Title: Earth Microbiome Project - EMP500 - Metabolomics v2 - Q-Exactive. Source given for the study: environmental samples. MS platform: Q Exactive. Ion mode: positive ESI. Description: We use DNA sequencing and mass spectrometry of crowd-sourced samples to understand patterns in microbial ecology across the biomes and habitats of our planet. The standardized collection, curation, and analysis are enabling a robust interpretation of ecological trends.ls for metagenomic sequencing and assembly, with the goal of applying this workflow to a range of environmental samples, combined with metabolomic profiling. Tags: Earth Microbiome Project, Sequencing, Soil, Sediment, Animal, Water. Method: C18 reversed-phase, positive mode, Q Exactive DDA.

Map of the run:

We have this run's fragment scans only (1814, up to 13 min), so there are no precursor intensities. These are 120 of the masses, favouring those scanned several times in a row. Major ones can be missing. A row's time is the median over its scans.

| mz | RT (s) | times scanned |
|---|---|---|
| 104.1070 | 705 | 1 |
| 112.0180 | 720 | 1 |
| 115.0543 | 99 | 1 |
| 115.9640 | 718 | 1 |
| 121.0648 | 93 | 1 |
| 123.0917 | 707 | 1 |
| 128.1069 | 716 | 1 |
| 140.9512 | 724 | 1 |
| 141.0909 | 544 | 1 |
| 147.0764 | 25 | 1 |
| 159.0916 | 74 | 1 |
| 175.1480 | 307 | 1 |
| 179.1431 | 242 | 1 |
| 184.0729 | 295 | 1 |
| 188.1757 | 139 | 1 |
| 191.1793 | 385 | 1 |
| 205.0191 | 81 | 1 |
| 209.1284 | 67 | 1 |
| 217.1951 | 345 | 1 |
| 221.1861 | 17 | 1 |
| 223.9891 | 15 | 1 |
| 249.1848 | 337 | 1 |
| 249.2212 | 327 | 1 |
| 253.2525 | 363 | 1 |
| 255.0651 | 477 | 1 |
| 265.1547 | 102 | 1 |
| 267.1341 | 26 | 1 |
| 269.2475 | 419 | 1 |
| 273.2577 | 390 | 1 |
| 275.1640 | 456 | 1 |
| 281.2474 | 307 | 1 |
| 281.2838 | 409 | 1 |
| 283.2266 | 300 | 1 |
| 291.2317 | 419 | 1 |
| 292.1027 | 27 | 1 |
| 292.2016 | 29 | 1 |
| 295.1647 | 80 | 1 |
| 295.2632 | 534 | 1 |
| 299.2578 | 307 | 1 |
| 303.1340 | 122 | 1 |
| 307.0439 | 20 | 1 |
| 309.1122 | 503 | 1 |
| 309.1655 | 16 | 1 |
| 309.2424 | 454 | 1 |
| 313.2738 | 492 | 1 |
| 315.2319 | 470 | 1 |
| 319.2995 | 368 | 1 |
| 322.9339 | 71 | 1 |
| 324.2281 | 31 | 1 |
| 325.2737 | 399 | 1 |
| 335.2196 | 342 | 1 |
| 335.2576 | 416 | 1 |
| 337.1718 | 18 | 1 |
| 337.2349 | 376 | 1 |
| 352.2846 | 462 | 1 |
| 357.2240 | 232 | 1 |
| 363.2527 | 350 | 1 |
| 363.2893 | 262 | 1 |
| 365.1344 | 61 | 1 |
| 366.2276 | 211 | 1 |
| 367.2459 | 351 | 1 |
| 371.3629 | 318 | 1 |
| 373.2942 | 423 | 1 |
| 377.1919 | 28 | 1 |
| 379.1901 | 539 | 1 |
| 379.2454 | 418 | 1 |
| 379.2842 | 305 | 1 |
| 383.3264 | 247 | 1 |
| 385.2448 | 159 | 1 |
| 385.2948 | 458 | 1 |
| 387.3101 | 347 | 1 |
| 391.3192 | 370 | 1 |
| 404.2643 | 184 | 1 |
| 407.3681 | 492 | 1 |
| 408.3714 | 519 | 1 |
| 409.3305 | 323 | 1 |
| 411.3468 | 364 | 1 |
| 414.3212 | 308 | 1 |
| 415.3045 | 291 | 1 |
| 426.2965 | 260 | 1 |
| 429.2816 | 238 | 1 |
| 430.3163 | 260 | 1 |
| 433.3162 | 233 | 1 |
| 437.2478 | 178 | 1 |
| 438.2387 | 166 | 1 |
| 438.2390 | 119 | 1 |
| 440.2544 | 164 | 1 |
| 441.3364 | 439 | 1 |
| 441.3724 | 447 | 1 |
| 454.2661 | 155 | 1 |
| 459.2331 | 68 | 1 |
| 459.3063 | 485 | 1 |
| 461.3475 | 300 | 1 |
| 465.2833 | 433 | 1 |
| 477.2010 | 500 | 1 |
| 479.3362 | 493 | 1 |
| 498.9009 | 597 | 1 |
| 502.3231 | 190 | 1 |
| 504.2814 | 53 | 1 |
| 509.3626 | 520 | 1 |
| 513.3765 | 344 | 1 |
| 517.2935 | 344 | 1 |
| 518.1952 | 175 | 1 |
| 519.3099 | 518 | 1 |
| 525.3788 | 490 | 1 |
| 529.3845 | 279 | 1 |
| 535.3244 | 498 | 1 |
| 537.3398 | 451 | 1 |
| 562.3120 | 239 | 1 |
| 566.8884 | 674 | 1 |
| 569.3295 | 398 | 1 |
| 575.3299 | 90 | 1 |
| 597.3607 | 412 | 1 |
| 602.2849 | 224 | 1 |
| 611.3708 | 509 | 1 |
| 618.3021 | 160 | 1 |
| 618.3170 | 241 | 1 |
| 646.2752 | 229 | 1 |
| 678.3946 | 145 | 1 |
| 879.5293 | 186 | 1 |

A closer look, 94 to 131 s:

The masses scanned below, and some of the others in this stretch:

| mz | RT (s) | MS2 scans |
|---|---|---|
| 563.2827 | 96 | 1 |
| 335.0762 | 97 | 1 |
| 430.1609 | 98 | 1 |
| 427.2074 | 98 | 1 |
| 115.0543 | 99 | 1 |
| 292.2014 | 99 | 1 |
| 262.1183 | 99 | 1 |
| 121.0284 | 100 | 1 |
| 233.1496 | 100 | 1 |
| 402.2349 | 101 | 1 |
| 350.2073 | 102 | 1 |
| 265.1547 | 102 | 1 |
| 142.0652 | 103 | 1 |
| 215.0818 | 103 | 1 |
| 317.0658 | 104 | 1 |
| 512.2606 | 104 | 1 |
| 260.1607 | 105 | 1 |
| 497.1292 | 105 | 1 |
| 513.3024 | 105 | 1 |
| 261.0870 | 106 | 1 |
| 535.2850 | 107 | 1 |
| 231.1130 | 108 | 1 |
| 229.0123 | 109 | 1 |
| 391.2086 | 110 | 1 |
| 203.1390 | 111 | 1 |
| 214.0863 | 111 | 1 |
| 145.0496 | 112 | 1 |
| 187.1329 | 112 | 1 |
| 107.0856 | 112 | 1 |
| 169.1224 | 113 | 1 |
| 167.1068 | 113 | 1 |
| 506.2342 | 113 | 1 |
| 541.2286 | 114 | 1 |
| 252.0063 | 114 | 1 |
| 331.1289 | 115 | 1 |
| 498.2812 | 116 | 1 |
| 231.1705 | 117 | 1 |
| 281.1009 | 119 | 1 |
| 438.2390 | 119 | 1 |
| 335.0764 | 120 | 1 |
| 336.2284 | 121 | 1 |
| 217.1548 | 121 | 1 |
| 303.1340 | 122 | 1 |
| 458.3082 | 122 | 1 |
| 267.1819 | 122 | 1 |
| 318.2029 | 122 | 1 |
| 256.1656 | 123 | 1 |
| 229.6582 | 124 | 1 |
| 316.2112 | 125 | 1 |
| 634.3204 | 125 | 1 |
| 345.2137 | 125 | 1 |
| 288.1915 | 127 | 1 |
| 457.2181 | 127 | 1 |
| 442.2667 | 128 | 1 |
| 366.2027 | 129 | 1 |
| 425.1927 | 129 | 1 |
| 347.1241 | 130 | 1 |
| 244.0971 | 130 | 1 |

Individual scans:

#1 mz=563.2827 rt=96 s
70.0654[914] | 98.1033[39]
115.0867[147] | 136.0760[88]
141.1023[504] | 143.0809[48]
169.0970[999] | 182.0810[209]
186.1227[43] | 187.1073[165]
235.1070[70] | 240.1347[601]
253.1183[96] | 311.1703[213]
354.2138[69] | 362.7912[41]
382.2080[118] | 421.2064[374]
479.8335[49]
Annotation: Ion formula probably C26H39N6O8+.
Peak formulas, by exact mass:
  70.0654 C4H8N+
  115.0867 C5H11N2O+
  136.0760 C8H10NO+
  141.1023 C7H13N2O+
  143.0809 C6H11N2O2+
  169.0970 C8H13N2O2+
  182.0810 C9H12NO3+
  187.1073 C8H15N2O3+
  235.1070 C12H15N2O3+
  240.1347 C11H18N3O3+
  253.1183 C12H17N2O4+
  311.1703 C13H27O8+
  354.2138 C16H28N5O4+
  382.2080 C17H28N5O5+

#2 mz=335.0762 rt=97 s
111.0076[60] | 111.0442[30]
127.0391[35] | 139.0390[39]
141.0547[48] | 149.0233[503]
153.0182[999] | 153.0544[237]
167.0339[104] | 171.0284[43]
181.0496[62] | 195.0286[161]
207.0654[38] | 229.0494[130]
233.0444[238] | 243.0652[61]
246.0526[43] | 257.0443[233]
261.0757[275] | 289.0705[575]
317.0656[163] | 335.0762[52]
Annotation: Tentatively Hovenitin II, COc1cc(C2Oc3cc(O)cc(O)c3C(=O)C2O)cc(O)c1O or a related isomer (C16H14O8, [M+H]+). Class: Flavonoids.
Chance of each structure for C16H14O8 [M+H]+:
  Hovenitin II, COc1cc(C2Oc3cc(O)cc(O)c3C(=O)C2O)cc(O)c1O, p=0.05
  COc1c(O)cc(C2Oc3cc(O)cc(O)c3C(=O)C2O)cc1O, p=0.05
  COc1c(O)cc(CC2(O)Oc3cc(O)cc(O)c3C2=O)cc1O, p=0.04
  something else, p=0.86
Peak formulas, by exact mass:
  111.0076 C5H3O3+
  141.0547 C7H9O3+
  149.0233 C8H5O3+
  153.0182 C7H5O4+
  153.0544 C8H9O3+
  167.0339 C8H7O4+
  171.0284 C7H7O5+
  181.0496 C9H9O4+
  195.0286 C9H7O5+
  229.0494 C13H9O4+
  233.0444 C12H9O5+
  243.0652 C14H11O4+
  257.0443 C14H9O5+
  261.0757 C14H13O5+
  289.0705 C15H13O6+
  317.0656 C16H13O7+
  335.0762 precursor

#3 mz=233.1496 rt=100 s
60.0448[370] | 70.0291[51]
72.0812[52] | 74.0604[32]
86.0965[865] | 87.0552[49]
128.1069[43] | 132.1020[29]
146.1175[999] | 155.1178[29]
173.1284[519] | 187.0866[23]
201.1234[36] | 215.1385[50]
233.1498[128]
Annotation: Level 3: related to the [M+H]+ ion of Ser-Ile, CCC(C)C(NC(=O)C(N)CO)C(=O)O, with +CH2 (+14.0157 Da). 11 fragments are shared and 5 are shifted. Formula C10H20N2O4, [M+H]+. Suggests one more CH2 (methylated form or homolog). The scaffold is a hypothesis.
Peak formulas, by exact mass:
  60.0448 C2H6NO+
  72.0812 C4H10N+
  74.0604 C3H8NO+
  86.0965 C5H12N+
  87.0552 C3H7N2O+
  128.1069 C7H14NO+
  132.1020 C6H14NO2+
  146.1175 C7H16NO2+
  155.1178 C8H15N2O+
  173.1284 C8H17N2O2+
  201.1234 C9H17N2O3+
  215.1385 C10H19N2O3+
  233.1498 precursor

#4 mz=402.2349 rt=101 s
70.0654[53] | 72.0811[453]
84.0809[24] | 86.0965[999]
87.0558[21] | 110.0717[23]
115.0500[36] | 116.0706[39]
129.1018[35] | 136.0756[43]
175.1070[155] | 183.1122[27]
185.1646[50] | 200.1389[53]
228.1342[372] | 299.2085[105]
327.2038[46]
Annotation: C17H32N5O6+; most likely C17H31N5O6 as [M+H]+. No structure assigned.
Peak formulas, by exact mass:
  70.0654 C4H8N+
  72.0811 C4H10N+
  86.0965 C5H12N+
  136.0756 C8H10NO+
  175.1070 C7H15N2O3+
  185.1646 C10H21N2O+
  200.1389 C9H18N3O2+
  228.1342 C10H18N3O3+
  299.2085 C14H27N4O3+

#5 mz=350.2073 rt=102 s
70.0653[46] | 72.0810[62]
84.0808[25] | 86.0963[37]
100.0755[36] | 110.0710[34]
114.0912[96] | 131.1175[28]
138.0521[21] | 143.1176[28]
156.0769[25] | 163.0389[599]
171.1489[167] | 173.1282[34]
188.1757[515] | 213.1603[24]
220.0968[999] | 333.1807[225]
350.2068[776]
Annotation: C18H28N3O4+; most likely C18H27N3O4 as [M+H]+. No structure assigned. Class: Phenols.
Chance of each structure for C18H27N3O4 [M+H]+:
  CC(=O)NCCCCNCCCNC(=O)C=Cc1ccc(O)c(O)c1 (in silico), p=0.14
  CC(=O)NCCCNCCCCNC(=O)C=Cc1ccc(O)c(O)c1 (in silico), p=0.09
  something else, p=0.77
Peak formulas, by exact mass:
  70.0653 C4H8N+
  72.0810 C4H10N+
  114.0912 C6H12NO+
  163.0389 C9H7O3+
  171.1489 C9H19N2O+
  188.1757 C9H22N3O+
  220.0968 C12H14NO3+
  333.1807 C18H25N2O4+
  350.2068 precursor

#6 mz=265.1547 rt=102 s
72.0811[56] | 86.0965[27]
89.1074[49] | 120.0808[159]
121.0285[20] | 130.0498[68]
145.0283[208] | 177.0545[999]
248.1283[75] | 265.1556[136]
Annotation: [M+H]+, C14H20N2O3, C(=Cc1ccc(O)c(OC)c1)C(=O)NCCCCN, Feruloylputrescine [level 2]. Belongs to Phenylpropanoids and polyketides > Cinnamic acids and derivatives.
Peak formulas, by exact mass:
  72.0811 C4H10N+ (piece *CCCCN)
  89.1074 C4H13N2+ (piece *NCCCCN)
  145.0283 C9H5O2+
  177.0545 C10H9O3+ feruloyl acylium
  248.1283 C14H18NO3+
  265.1556 precursor

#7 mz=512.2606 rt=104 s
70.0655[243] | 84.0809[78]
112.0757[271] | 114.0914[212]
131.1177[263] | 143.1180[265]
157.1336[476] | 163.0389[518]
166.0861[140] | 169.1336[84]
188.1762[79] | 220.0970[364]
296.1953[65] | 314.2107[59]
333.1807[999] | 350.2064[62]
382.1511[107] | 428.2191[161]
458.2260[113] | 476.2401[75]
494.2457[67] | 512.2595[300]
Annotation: Ion formula probably C24H38N3O9+.
Peak formulas, by exact mass:
  70.0655 C4H8N+
  84.0809 C5H10N+
  112.0757 C6H10NO+
  114.0914 C6H12NO+
  131.1177 C6H15N2O+
  143.1180 C7H15N2O+
  157.1336 C8H17N2O+
  163.0389 C9H7O3+
  166.0861 C9H12NO2+
  169.1336 C9H17N2O+
  188.1762 C9H22N3O+
  220.0970 C12H14NO3+
  314.2107 C20H28NO2+
  333.1807 C18H25N2O4+
  350.2064 C18H28N3O4+
  382.1511 C21H22N2O5+•
  428.2191 C23H30N3O5+
  458.2260 C21H34N2O9+•
  476.2401 C24H34N3O7+
  512.2595 precursor

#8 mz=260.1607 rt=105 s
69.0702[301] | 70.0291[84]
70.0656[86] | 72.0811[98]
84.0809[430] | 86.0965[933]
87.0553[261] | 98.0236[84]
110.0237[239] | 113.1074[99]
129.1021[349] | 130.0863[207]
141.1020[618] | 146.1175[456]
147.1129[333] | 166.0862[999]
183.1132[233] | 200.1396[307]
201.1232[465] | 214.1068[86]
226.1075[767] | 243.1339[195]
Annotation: C11H22N3O4+; most likely C11H21N3O4 as [M+H]+. No structure assigned. Class: Carboxylic acids and derivatives.
Chance of each structure for C11H21N3O4 [M+H]+:
  CCC(C)C(NC(=O)C(N)CC(N)=O)C(=O)OC (in silico), p=0.10
  something else, p=0.90
Peak formulas, by exact mass:
  69.0702 C5H9+
  70.0291 C3H4NO+
  70.0656 C4H8N+
  72.0811 C4H10N+
  84.0809 C5H10N+
  86.0965 C5H12N+
  87.0553 C3H7N2O+
  98.0236 C4H4NO2+
  110.0237 C5H4NO2+
  113.1074 C6H13N2+
  129.1021 C6H13N2O+
  130.0863 C6H12NO2+
  141.1020 C7H13N2O+
  146.1175 C7H16NO2+
  147.1129 C6H15N2O2+
  166.0862 C9H12NO2+
  183.1132 C9H15N2O2+
  200.1396 C9H18N3O2+
  201.1232 C9H17N2O3+
  214.1068 C10H16NO4+
  243.1339 C11H19N2O4+

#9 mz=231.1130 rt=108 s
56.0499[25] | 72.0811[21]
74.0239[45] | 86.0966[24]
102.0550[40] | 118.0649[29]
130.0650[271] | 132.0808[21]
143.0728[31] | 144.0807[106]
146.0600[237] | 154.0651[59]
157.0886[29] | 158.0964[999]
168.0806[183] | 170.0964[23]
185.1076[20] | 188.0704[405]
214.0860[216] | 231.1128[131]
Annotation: Level 2: Tetrahydroharman-3-carboxylic acid | C13H14N2O2 | [M+H]+ | CC1NC(C(=O)O)Cc2c1[nH]c1ccccc21. (Harmala alkaloids).
Peak formulas, by exact mass:
  56.0499 C3H6N+
  74.0239 C2H4NO2+
  102.0550 C4H8NO2+
  118.0649 C8H8N+
  130.0650 C9H8N+ indolylmethyl (quinolinium)
  132.0808 C9H10N+
  144.0807 C10H10N+
  146.0600 C9H8NO+
  154.0651 C11H8N+
  158.0964 C11H12N+
  168.0806 C12H10N+
  170.0964 C12H12N+
  185.1076 C12H13N2+
  188.0704 C11H10NO2+
  214.0860 C13H12NO2+
  231.1128 precursor

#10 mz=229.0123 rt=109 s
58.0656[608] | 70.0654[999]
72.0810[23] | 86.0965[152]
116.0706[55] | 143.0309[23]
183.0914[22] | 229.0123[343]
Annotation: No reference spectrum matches. No confident formula.

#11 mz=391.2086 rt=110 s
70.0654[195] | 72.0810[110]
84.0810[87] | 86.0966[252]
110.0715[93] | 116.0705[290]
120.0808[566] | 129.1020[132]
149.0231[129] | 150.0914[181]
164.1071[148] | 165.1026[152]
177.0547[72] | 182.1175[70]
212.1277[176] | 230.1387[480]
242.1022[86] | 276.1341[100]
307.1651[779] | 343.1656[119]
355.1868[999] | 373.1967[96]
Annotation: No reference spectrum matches. Formula candidates: C18H27N6O4+ 0.77; C17H31N2O8+ 0.23. Top candidate: [M+H]+ of C18H26N6O4. Under C18H27N6O4+: peaks explained: 355.1868 C18H23N6O2+, 307.1651 C16H23N2O4+, 276.1341 C14H18N3O3+, 230.1387 C11H20NO4+, 212.1277 C11H18NO3+, 182.1175 C10H16NO2+, 177.0547 C10H9O3+, 165.1026 C9H13N2O+, 164.1071 C10H14NO+, 150.0914 C9H12NO+, 149.0231 C8H5O3+, 129.1020 C6H13N2O+, 120.0808 C8H10N+, 116.0705 C5H10NO2+, 110.0715 C5H8N3+, 86.0966 C5H12N+, 84.0810 C5H10N+, 72.0810 C4H10N+, 70.0654 C4H8N+. Precursor loses 2 H2O to 355.1868.

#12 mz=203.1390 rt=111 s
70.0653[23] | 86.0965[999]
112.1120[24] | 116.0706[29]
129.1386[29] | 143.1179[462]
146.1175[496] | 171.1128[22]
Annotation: Composition C9H19N2O3+; not identified further.
Peak formulas, by exact mass:
  86.0965 C5H12N+
  143.1179 C7H15N2O+
  146.1175 C7H16NO2+

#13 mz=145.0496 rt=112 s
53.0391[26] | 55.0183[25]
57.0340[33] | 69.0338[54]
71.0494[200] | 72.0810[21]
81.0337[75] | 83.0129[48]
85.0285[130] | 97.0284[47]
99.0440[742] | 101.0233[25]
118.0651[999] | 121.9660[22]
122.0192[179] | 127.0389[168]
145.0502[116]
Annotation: Composition C6H9O4+; not identified further.
Peak formulas, by exact mass:
  69.0338 C4H5O+
  71.0494 C4H7O+
  81.0337 C5H5O+
  83.0129 C4H3O2+
  85.0285 C4H5O2+
  97.0284 C5H5O2+
  99.0440 C5H7O2+
  127.0389 C6H7O3+
  145.0502 precursor

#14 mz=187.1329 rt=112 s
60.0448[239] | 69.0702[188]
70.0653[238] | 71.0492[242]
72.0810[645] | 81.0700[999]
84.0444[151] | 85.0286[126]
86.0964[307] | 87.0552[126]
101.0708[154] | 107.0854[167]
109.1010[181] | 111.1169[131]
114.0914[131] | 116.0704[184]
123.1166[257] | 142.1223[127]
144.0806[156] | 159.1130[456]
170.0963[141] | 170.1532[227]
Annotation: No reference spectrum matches. No confident formula. Precursor loses CH2O2 + H2O to 123.1166. Low-mass fragments fit 159.1130 C7H15N2O2+, 142.1223 C8H16NO+, 123.1166 C9H15+, 116.0704 C5H10NO2+, 114.0914 C6H12NO+, 111.1169 C8H15+, 109.1010 C8H13+, 85.0286 C4H5O2+, 81.0700 C6H9+, 71.0492 C4H7O+, 69.0702 C5H9+.

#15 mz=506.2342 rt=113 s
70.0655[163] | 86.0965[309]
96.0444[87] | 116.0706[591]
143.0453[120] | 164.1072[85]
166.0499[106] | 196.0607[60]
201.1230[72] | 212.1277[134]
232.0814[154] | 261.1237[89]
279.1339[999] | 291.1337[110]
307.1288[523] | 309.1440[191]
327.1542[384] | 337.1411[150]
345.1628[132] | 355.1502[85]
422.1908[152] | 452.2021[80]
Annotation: C21H36N3O11+; most likely C21H35N3O11 as [M+H]+. No structure assigned.
Chance of each structure for C21H35N3O11 [M+H]+:
  CC(C)CC(NC(=O)C(CC(=O)O)NCC(=O)C(O)C(O)C(O)CO)C(=O)N1CCCC1C(=O)O (in silico), p=0.08
  CCC(C)C(NC(=O)C(CC(=O)O)NCC(=O)C(O)C(O)C(O)CO)C(=O)N1CCCC1C(=O)O (in silico), p=0.04
  something else, p=0.88
Peak formulas, by exact mass:
  70.0655 C4H8N+
  86.0965 C5H12N+
  96.0444 C5H6NO+
  116.0706 C5H10NO2+
  143.0453 C5H7N2O3+
  164.1072 C10H14NO+
  166.0499 C8H8NO3+
  196.0607 C9H10NO4+
  201.1230 C9H17N2O3+
  212.1277 C11H18NO3+
  232.0814 C9H14NO6+
  261.1237 C14H17N2O3+
  279.1339 C14H19N2O4+
  309.1440 C15H21N2O5+
  327.1542 C15H23N2O6+
  355.1502 C16H23N2O7+
  422.1908 C20H28N3O7+
  452.2021 C21H30N3O8+

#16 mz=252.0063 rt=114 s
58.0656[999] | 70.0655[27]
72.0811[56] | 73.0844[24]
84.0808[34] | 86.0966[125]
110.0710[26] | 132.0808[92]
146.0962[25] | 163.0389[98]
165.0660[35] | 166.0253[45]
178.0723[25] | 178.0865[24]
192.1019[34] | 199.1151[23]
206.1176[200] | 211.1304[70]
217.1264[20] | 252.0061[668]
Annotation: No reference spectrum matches. No confident formula.

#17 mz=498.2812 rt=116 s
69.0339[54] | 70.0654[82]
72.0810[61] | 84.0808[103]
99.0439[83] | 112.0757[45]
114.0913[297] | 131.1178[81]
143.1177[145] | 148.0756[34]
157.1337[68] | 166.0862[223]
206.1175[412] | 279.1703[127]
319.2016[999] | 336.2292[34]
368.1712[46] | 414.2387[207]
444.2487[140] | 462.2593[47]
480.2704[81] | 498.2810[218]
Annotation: Ion formula probably C24H40N3O8+.
Peak formulas, by exact mass:
  69.0339 C4H5O+
  70.0654 C4H8N+
  72.0810 C4H10N+
  84.0808 C5H10N+
  99.0439 C5H7O2+
  112.0757 C6H10NO+
  114.0913 C6H12NO+
  131.1178 C6H15N2O+
  143.1177 C7H15N2O+
  157.1337 C8H17N2O+
  166.0862 C9H12NO2+
  206.1175 C12H16NO2+
  279.1703 C15H23N2O3+
  319.2016 C18H27N2O3+
  368.1712 C18H26NO7+
  414.2387 C23H32N3O4+
  444.2487 C24H34N3O5+
  462.2593 C24H36N3O6+
  480.2704 C24H38N3O7+
  498.2810 precursor

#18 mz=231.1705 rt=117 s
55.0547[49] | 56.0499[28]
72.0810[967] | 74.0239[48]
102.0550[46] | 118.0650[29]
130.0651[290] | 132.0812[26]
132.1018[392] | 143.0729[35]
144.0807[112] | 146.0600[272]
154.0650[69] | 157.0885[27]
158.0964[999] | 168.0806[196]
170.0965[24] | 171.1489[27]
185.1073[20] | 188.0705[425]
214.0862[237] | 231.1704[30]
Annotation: C11H23N2O3+; most likely C11H22N2O3 as [M+H]+. No structure assigned. Some main peaks are unassigned, so the spectrum may be mixed.

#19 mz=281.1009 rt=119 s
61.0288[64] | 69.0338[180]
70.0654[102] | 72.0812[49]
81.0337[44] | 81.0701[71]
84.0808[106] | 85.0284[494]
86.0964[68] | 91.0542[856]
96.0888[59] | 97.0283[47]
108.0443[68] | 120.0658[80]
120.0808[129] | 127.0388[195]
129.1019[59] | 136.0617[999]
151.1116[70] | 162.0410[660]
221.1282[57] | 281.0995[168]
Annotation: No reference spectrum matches. No confident formula. Low-mass fragments fit 162.0410 C6H4N5O+, 151.1116 C10H15O+, 136.0617 C5H6N5+, 129.1019 C6H13N2O+, 127.0388 C6H7O3+, 120.0808 C8H10N+, 120.0658 C4H10NO3+, 108.0443 C6H6NO+, 91.0542 C7H7+, 86.0964 C5H12N+, 85.0284 C4H5O2+, 84.0808 C5H10N+, 81.0701 C6H9+, 70.0654 C4H8N+, 69.0338 C4H5O+, 61.0288 C2H5O2+.

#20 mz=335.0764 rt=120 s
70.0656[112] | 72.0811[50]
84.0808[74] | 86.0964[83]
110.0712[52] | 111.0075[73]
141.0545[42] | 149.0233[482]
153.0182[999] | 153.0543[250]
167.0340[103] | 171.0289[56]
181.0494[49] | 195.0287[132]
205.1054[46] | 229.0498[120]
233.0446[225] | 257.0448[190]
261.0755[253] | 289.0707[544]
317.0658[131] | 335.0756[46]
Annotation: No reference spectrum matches. No confident formula. Precursor loses H2O to 317.0658, CH2O2 to 289.0707, C2H2O3 to 261.0755. Low-mass fragments fit 171.0289 C7H7O5+, 153.0543 C8H9O3+, 111.0075 C5H3O3+, 110.0712 C5H8N3+, 86.0964 C5H12N+, 84.0808 C5H10N+, 70.0656 C4H8N+.

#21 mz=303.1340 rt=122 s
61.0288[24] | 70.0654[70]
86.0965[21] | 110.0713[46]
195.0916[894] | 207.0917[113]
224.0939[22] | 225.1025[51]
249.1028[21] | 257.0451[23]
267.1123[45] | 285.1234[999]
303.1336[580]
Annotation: [M+H]+ of C16H18N2O4; best candidate, uncertain: Aspergillspin B, OCC(O)C(O)CC(O)c1nccc2c1[nH]c1ccccc12.
Chance of each structure for C16H18N2O4 [M+H]+:
  Aspergillspin B, OCC(O)C(O)CC(O)c1nccc2c1[nH]c1ccccc12, p=0.67
  something else, p=0.33
Peak formulas, by exact mass:
  70.0654 C4H8N+
  195.0916 C13H11N2+
  207.0917 C14H11N2+
  225.1025 C14H13N2O+
  267.1123 C16H15N2O2+
  285.1234 C16H17N2O3+
  303.1336 precursor

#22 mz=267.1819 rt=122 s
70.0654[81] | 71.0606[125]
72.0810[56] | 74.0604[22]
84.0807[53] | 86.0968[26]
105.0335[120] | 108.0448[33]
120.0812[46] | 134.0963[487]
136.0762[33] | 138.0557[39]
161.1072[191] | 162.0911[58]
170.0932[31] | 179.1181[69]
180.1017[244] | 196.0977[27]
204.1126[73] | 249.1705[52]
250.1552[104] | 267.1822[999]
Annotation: Ion formula probably C13H23N4O2+. Class: Carboxylic acids and derivatives.
Peak formulas, by exact mass:
  70.0654 C4H8N+
  71.0606 C3H7N2+
  72.0810 C4H10N+
  74.0604 C3H8NO+
  84.0807 C5H10N+
  86.0968 C5H12N+
  105.0335 C7H5O+
  108.0448 C6H6NO+
  120.0812 C8H10N+
  134.0963 C9H12N+
  136.0762 C8H10NO+
  138.0557 C7H8NO2+
  161.1072 C10H13N2+
  162.0911 C10H12NO+
  170.0932 C7H12N3O2+
  179.1181 C10H15N2O+
  180.1017 C10H14NO2+
  204.1126 C11H14N3O+
  249.1705 C13H21N4O+
  250.1552 C13H20N3O2+
  267.1822 precursor

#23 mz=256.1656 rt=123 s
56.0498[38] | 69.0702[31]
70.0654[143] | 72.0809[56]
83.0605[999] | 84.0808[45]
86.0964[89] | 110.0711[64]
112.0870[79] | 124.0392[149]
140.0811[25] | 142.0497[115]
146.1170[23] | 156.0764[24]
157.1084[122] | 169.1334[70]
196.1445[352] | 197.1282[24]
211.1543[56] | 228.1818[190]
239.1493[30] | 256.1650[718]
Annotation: C12H22N3O3+; most likely C12H21N3O3 as [M+H]+. No structure assigned. A better scan would help confirm this.
Peak formulas, by exact mass:
  70.0654 C4H8N+
  72.0809 C4H10N+
  83.0605 C4H7N2+
  84.0808 C5H10N+
  86.0964 C5H12N+
  110.0711 C5H8N3+
  112.0870 C5H10N3+
  124.0392 C6H6NO2+
  142.0497 C6H8NO3+
  169.1334 C9H17N2O+
  196.1445 C10H18N3O+
  256.1650 precursor

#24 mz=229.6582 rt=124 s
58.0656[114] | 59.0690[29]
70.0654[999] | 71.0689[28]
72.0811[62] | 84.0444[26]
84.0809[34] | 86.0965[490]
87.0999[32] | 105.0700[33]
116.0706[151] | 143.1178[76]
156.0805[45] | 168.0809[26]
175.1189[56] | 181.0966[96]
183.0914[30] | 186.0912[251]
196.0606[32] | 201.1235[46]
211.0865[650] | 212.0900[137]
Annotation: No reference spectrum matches. No confident formula.

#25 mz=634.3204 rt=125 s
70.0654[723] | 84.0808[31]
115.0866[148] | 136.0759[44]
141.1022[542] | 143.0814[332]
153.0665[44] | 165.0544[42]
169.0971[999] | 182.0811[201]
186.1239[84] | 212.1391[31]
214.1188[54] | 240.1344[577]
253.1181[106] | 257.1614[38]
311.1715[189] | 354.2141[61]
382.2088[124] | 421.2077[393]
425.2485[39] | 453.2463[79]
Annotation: C29H44N7O9+; most likely C29H43N7O9 as [M+H]+. No structure assigned. Class: Polypeptides.
Chance of each structure for C29H43N7O9 [M+H]+:
  CC(NC(=O)C(C)NC(=O)C1CCCN1C(=O)C(CC(N)=O)NC(=O)C(N)C(C)C)C(=O)NC(Cc1ccc(O)cc1)C(=O)O (in silico), p=0.17
  something else, p=0.83
Peak formulas, by exact mass:
  70.0654 C4H8N+
  115.0866 C5H11N2O+
  136.0759 C8H10NO+
  141.1022 C7H13N2O+
  143.0814 C6H11N2O2+
  153.0665 C7H9N2O2+
  165.0544 C9H9O3+
  169.0971 C8H13N2O2+
  182.0811 C9H12NO3+
  186.1239 C8H16N3O2+
  214.1188 C9H16N3O3+
  240.1344 C11H18N3O3+
  253.1181 C12H17N2O4+
  311.1715 C14H23N4O4+
  354.2141 C16H28N5O4+
  382.2088 C17H28N5O5+
  421.2077 C20H29N4O6+
  453.2463 C20H33N6O6+

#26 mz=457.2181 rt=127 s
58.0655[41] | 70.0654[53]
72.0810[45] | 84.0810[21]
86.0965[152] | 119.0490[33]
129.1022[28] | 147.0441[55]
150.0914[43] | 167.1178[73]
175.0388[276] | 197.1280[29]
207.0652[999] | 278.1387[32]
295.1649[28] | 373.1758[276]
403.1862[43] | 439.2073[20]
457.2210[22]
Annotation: C21H33N2O9+; most likely C21H32N2O9 as [M+H]+. No structure assigned.
Chance of each structure for C21H32N2O9 [M+H]+:
  COc1cc(C=CC(=O)NCCCCNCC(=O)C(O)C(O)C(O)CO)cc(OC)c1O (in silico), p=0.21
  something else, p=0.79
Peak formulas, by exact mass:
  58.0655 C3H8N+
  70.0654 C4H8N+
  72.0810 C4H10N+
  86.0965 C5H12N+
  147.0441 C9H7O2+
  150.0914 C9H12NO+
  167.1178 C9H15N2O+
  175.0388 C10H7O3+
  207.0652 C11H11O4+
  373.1758 C20H25N2O5+
  403.1862 C21H27N2O6+
  457.2210 precursor

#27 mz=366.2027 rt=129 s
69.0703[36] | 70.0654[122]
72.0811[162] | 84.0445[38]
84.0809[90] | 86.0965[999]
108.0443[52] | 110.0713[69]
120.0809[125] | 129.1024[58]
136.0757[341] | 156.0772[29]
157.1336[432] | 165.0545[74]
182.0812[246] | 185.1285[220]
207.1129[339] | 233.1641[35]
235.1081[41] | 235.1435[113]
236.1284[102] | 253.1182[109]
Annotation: C18H28N3O5+; most likely C18H27N3O5 as [M+H]+. No structure assigned. Class: Polypeptides.
Chance of each structure for C18H27N3O5 [M+H]+:
  Ile-Ala-Tyr, CCC(C)C(N)C(=O)NC(C)C(=O)NC(Cc1ccc(O)cc1)C(=O)O, p=0.17
  Ala-Ile-Tyr, CCC(C)C(NC(=O)C(C)N)C(=O)NC(Cc1ccc(O)cc1)C(=O)O, p=0.10
  Leu-Ala-Tyr, CC(C)CC(N)C(=O)NC(C)C(=O)NC(Cc1ccc(O)cc1)C(=O)O, p=0.06
  something else, p=0.67
Peak formulas, by exact mass:
  70.0654 C4H8N+
  72.0811 C4H10N+
  84.0809 C5H10N+
  86.0965 C5H12N+
  108.0443 C6H6NO+
  110.0713 C5H8N3+
  120.0809 C8H10N+
  129.1024 C6H13N2O+
  136.0757 C8H10NO+
  157.1336 C8H17N2O+
  165.0545 C9H9O3+
  182.0812 C9H12NO3+
  185.1285 C9H17N2O2+
  207.1129 C11H15N2O2+
  235.1081 C12H15N2O3+
  235.1435 C13H19N2O2+
  236.1284 C13H18NO3+
  253.1182 C12H17N2O4+

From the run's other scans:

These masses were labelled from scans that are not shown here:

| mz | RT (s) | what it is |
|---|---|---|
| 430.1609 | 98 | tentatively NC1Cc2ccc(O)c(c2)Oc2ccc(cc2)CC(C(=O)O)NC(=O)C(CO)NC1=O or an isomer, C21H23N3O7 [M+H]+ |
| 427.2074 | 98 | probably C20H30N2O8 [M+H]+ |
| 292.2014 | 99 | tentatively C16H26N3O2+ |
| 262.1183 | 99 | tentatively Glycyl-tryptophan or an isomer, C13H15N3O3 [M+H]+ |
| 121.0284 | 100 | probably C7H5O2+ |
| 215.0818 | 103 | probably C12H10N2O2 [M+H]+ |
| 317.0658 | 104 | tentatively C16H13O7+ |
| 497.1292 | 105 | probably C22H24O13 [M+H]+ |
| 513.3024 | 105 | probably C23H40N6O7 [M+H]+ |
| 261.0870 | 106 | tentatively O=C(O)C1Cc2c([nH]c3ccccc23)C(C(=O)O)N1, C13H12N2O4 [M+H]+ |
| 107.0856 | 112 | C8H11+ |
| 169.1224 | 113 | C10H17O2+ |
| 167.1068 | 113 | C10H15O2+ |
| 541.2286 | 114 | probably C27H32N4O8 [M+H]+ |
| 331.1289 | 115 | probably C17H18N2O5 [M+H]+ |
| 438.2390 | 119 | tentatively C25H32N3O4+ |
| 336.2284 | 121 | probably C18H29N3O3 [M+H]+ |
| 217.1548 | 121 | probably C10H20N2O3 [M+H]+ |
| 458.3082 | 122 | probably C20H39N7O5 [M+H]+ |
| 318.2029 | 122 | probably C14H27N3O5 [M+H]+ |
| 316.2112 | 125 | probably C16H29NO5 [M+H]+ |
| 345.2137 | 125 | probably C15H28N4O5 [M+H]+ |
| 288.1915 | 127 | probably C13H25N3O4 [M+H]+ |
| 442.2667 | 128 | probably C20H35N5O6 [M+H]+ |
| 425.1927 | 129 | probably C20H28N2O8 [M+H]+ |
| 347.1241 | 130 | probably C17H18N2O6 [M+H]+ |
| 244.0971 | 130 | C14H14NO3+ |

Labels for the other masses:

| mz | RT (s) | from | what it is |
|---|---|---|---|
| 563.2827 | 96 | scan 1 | tentatively C26H39N6O8+ |
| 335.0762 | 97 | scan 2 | tentatively Hovenitin II or an isomer, C16H14O8 [M+H]+ |
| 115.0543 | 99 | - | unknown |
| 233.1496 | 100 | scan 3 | probably C10H20N2O4 [M+H]+ |
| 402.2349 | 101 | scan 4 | probably C17H31N5O6 [M+H]+ |
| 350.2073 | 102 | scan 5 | probably C18H27N3O4 [M+H]+ |
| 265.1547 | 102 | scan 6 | putatively Feruloylputrescine, C14H20N2O3 [M+H]+ |
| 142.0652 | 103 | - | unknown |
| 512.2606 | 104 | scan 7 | tentatively C24H38N3O9+ |
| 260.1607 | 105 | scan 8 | probably C11H21N3O4 [M+H]+ |
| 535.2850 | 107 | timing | probably [M+Na]+ of the molecule that gives 513.3024 (C23H40N6O7) |
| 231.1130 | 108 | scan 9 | putatively Tetrahydroharman-3-carboxylic acid, C13H14N2O2 [M+H]+ |
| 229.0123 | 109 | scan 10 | unknown |
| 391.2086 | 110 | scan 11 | unknown |
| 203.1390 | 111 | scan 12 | C9H19N2O3+ |
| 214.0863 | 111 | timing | probably [M+H-NH3]+ of the molecule that gives 231.1130 (putatively Tetrahydroharman-3-carboxylic acid) |
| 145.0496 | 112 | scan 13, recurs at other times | C6H9O4+ (perhaps background, or a peak's tail) |
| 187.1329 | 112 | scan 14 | unknown |
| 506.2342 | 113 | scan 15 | probably C21H35N3O11 [M+H]+ |
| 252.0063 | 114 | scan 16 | unknown |
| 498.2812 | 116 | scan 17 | tentatively C24H40N3O8+ |
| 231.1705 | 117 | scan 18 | probably C11H22N2O3 [M+H]+ (the spectrum may be mixed) |
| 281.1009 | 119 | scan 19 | unknown |
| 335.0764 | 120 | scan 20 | unknown |
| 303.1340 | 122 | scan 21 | tentatively Aspergillspin B, C16H18N2O4 [M+H]+ |
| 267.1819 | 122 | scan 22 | tentatively C13H23N4O2+ |
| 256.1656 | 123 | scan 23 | probably C12H21N3O3 [M+H]+ |
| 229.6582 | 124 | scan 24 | unknown |
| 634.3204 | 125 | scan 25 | probably C29H43N7O9 [M+H]+ |
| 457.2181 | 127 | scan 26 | probably C21H32N2O9 [M+H]+ |
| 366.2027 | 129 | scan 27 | probably C18H27N3O5 [M+H]+ |

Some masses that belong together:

- At 105 s, 2 masses probably come from one molecule, C23H40N6O7: 513.3024 [M+H]+ and 535.2850 [M+Na]+.
- At 108 s, 2 masses probably come from one molecule, putatively Tetrahydroharman-3-carboxylic acid (C13H14N2O2): 231.1130 [M+H]+ and 214.0863 [M+H-NH3]+.